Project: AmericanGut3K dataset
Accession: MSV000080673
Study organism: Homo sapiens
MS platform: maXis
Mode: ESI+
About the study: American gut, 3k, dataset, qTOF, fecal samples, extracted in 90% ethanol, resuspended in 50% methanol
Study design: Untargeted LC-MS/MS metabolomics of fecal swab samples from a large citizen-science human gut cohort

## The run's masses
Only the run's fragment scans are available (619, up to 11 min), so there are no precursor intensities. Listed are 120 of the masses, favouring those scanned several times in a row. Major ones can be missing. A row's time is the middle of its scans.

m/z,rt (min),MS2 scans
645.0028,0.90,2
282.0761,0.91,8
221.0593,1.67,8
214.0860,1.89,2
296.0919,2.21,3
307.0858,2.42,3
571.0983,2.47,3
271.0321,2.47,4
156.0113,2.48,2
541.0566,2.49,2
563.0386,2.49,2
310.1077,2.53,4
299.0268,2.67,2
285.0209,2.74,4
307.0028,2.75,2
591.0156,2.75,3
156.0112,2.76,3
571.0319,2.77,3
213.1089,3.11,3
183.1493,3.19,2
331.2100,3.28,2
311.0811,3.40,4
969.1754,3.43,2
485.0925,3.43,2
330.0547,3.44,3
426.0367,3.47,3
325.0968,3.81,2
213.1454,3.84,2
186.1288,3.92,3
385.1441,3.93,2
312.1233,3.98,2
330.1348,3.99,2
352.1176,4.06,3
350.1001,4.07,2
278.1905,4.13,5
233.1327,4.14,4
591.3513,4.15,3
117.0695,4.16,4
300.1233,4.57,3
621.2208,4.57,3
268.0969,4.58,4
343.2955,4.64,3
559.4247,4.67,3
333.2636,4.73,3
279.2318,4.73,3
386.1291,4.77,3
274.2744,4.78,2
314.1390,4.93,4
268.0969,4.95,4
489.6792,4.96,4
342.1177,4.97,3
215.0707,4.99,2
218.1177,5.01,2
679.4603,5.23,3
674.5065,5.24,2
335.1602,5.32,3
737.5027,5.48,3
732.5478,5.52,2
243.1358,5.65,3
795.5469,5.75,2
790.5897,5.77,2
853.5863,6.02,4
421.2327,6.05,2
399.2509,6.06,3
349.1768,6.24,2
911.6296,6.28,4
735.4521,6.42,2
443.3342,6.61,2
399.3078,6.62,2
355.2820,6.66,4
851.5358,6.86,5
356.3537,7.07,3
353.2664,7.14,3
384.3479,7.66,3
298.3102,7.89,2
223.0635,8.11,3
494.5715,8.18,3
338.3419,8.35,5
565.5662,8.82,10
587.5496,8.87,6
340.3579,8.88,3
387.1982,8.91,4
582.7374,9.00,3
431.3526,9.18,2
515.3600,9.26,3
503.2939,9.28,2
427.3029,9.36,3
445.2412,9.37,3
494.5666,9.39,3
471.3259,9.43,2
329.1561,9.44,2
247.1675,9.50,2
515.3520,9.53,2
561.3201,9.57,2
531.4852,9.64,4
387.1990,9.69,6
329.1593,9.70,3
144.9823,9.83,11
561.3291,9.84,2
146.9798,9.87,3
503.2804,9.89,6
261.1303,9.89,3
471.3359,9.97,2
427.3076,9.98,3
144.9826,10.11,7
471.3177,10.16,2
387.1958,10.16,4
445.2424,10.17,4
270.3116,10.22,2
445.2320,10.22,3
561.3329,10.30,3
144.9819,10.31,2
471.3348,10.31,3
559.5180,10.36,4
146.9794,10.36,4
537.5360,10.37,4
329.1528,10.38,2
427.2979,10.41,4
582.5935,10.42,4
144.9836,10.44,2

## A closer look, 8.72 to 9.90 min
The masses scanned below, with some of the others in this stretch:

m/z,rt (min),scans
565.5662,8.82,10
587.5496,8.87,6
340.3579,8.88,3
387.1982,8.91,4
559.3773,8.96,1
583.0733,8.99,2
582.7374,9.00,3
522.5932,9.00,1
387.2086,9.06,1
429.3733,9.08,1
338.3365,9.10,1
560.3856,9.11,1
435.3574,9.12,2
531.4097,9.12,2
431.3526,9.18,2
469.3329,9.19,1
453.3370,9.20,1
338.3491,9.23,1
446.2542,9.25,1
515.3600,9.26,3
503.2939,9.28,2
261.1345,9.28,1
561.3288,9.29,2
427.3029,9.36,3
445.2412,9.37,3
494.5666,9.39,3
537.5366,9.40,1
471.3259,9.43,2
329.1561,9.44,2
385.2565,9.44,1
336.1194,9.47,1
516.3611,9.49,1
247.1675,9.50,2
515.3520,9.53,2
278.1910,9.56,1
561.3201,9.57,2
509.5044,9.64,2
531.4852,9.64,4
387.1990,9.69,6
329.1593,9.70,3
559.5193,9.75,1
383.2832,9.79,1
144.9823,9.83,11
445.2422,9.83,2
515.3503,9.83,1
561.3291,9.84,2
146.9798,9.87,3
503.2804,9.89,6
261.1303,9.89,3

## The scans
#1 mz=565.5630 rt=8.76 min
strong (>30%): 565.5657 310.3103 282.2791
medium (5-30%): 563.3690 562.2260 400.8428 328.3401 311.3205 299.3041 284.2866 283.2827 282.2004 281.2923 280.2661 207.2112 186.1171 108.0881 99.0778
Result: Tentative composition C36H73N2O2+. A better scan would help confirm this. Confidence 0.82.
Assigned peaks: 207.2112 C15H27+; 282.2791 C18H36NO+; 299.3041 C18H39N2O+; 310.3103 C20H40NO+; 565.5657 C36H73N2O2+ (precursor)
Structure candidates for C36H72N2O2 [M+H]+, most likely first: N-[2-(hexadecanoylamino)ethyl]octadecanamide, CCCCCCCCCCCCCCCCCC(=O)NCCNC(=O)CCCCCCCCCCCCCCC (13%); N-[4-(hexadecanoylamino)butyl]hexadecanamide, CCCCCCCCCCCCCCCC(=O)NCCCCNC(=O)CCCCCCCCCCCCCCC (3%); something else (84%)

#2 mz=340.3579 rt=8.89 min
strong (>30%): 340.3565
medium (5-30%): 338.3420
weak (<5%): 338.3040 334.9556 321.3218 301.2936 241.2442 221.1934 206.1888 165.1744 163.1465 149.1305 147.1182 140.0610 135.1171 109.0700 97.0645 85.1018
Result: Composition C22H46NO+; not identified further. A better scan would help confirm this.

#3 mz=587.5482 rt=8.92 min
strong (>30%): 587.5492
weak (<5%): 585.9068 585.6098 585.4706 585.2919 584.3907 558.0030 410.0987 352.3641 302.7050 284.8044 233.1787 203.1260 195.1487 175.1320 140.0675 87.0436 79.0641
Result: Tentative composition C36H72N2NaO2+. Another ion of the same compound would help confirm this.

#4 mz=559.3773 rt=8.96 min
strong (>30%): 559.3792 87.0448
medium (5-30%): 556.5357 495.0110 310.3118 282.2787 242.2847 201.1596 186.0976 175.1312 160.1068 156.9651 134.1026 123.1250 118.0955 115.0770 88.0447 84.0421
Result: Fragments with one fitting formula: 160.1068 C6H14N3O2+, 87.0448 C4H7O2+. No confident formula. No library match.

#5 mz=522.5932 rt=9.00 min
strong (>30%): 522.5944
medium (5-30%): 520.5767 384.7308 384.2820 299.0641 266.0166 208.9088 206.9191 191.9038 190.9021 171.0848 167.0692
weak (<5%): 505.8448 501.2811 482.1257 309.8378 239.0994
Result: Tentative composition C36H76N+. A better scan would help confirm this.

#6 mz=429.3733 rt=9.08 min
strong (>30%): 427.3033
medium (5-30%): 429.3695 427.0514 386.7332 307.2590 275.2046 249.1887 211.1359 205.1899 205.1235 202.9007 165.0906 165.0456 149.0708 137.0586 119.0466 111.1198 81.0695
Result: Composition C29H49O2+; not identified further. A better scan would help confirm this. Much of the strong signal is not assigned to this ion.

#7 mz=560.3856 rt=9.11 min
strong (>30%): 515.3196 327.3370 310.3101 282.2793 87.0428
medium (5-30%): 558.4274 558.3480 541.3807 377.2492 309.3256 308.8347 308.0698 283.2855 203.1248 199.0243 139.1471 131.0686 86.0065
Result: Fragments with one fitting formula: 139.1471 C10H19+. No confident formula. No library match.

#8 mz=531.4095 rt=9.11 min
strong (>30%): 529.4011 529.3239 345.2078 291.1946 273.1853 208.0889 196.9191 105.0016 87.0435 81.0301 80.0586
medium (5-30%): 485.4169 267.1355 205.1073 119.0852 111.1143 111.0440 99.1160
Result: Tentative composition C30H59O5S+.

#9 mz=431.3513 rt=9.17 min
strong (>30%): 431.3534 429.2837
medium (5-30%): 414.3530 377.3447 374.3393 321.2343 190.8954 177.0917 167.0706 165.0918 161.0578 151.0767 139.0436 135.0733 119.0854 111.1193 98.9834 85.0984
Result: Tentative composition C28H47O3+. A better scan would help confirm this.

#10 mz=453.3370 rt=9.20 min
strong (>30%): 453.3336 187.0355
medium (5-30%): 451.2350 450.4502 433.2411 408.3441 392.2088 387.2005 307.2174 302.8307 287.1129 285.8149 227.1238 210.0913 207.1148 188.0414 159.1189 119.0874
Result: Tentative composition C30H45O3+. A better scan would help confirm this.

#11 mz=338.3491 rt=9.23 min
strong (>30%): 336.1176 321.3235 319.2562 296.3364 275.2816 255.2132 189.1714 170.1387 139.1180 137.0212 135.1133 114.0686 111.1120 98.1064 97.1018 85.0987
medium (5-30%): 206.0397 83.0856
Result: Losses from the precursor: NH3 to 321.3235. Fragments with one fitting formula: 97.1018 C7H13+, 83.0856 C6H11+. No confident formula. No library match.

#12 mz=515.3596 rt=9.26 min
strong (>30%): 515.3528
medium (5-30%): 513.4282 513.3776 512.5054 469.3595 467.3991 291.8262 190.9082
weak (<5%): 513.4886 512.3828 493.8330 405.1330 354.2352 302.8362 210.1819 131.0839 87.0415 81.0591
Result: No confident formula. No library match.

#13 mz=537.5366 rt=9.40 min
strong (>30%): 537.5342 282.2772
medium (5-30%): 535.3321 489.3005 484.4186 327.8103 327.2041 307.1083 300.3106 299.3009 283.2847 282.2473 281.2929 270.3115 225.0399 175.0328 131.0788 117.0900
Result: Tentative composition C34H69N2O2+. Confidence 0.56.
Assigned peaks: 117.0900 C6H13O2+; 281.2929 C18H37N2+; 282.2772 C18H36NO+; 537.5342 C34H69N2O2+ (precursor)
Structure candidates for C34H68N2O2 [M+H]+, most likely first: N-[2-(hexadecanoylamino)ethyl]hexadecanamide, CCCCCCCCCCCCCCCC(=O)NCCNC(=O)CCCCCCCCCCCCCCC (37%); something else (63%)

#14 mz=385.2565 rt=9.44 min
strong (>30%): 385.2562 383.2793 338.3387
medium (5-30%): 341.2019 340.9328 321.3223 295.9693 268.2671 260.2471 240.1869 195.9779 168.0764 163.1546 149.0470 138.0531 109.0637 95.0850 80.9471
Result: Fragments with one fitting formula: 163.1546 C6H19N4O+, 95.0850 C7H11+. No confident formula. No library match.

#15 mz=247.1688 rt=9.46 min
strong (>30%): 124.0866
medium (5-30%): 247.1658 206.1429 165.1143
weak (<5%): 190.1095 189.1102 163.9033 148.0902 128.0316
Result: Tentative composition C16H23O2+. A better scan would help confirm this. Much of the strong signal is not assigned to this ion.

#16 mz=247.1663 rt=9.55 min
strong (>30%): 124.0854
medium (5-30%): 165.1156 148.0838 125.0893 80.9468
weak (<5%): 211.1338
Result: Composition C12H19N6+; not identified further. A better scan would help confirm this. Much of the strong signal is not assigned to this ion.

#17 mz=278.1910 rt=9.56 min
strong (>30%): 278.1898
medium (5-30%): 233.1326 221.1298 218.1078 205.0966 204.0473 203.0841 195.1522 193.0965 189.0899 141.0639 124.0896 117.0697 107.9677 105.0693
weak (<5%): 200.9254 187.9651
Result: Composition C20H24N+; not identified further.

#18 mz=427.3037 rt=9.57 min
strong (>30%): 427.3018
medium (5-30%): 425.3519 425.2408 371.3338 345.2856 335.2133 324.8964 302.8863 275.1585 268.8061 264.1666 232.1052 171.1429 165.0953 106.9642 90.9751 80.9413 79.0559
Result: Tentative composition C22H44NaO6+. A better scan would help confirm this.

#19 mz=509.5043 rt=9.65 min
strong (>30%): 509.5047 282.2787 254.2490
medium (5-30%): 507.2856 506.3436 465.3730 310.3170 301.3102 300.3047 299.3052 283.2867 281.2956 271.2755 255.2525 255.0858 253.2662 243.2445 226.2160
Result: Tentative composition C32H65N2O2+. Confidence 0.57.
Assigned peaks: 226.2160 C14H28NO+; 254.2490 C16H32NO+; 271.2755 C16H35N2O+; 281.2956 C18H37N2+; 282.2787 C18H36NO+; 299.3052 C18H39N2O+; 301.3102 C19H41O2+; 509.5047 C32H65N2O2+ (precursor)

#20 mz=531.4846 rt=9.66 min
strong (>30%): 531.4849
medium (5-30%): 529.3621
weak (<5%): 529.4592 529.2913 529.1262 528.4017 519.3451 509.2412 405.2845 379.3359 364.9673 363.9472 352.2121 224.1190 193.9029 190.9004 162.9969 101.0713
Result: Tentative composition C32H64N2NaO2+. Another ion of the same compound would help confirm this.

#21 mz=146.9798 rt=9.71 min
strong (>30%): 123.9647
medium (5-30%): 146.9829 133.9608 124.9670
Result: Likely inorganic or metal-containing ion. Confidence 0.80.

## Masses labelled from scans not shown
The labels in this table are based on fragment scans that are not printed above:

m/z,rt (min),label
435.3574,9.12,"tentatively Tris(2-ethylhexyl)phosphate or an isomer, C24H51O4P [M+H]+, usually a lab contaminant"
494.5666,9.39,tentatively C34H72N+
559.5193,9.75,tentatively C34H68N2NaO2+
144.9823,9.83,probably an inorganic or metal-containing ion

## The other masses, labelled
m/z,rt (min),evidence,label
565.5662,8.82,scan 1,tentatively C36H73N2O2+
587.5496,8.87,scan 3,tentatively C36H72N2NaO2+
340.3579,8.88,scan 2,probably C22H46NO+
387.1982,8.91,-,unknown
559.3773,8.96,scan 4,unknown
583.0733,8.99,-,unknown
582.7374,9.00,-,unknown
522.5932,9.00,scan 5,tentatively C36H76N+
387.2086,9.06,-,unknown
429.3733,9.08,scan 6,probably C29H49O2+ (the spectrum may be mixed)
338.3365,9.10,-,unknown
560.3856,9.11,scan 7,unknown
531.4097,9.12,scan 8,tentatively C30H59O5S+
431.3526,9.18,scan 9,tentatively C28H47O3+
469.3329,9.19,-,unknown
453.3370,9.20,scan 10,tentatively C30H45O3+
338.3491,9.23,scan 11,unknown
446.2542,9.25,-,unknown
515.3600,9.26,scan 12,unknown
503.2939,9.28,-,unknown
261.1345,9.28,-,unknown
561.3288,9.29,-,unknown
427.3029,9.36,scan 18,tentatively C22H44NaO6+
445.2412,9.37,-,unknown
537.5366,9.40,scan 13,tentatively C34H69N2O2+
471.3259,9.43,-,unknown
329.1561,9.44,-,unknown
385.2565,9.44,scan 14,unknown
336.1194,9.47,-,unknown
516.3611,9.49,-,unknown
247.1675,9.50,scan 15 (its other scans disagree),tentatively C16H23O2+ (the spectrum may be mixed)
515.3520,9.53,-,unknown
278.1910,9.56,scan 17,probably C20H24N+
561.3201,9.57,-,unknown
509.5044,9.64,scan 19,tentatively C32H65N2O2+
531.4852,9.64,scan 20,tentatively C32H64N2NaO2+
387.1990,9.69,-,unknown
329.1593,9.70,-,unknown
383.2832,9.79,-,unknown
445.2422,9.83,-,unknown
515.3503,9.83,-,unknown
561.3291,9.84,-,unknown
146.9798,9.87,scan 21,probably an inorganic or metal-containing ion
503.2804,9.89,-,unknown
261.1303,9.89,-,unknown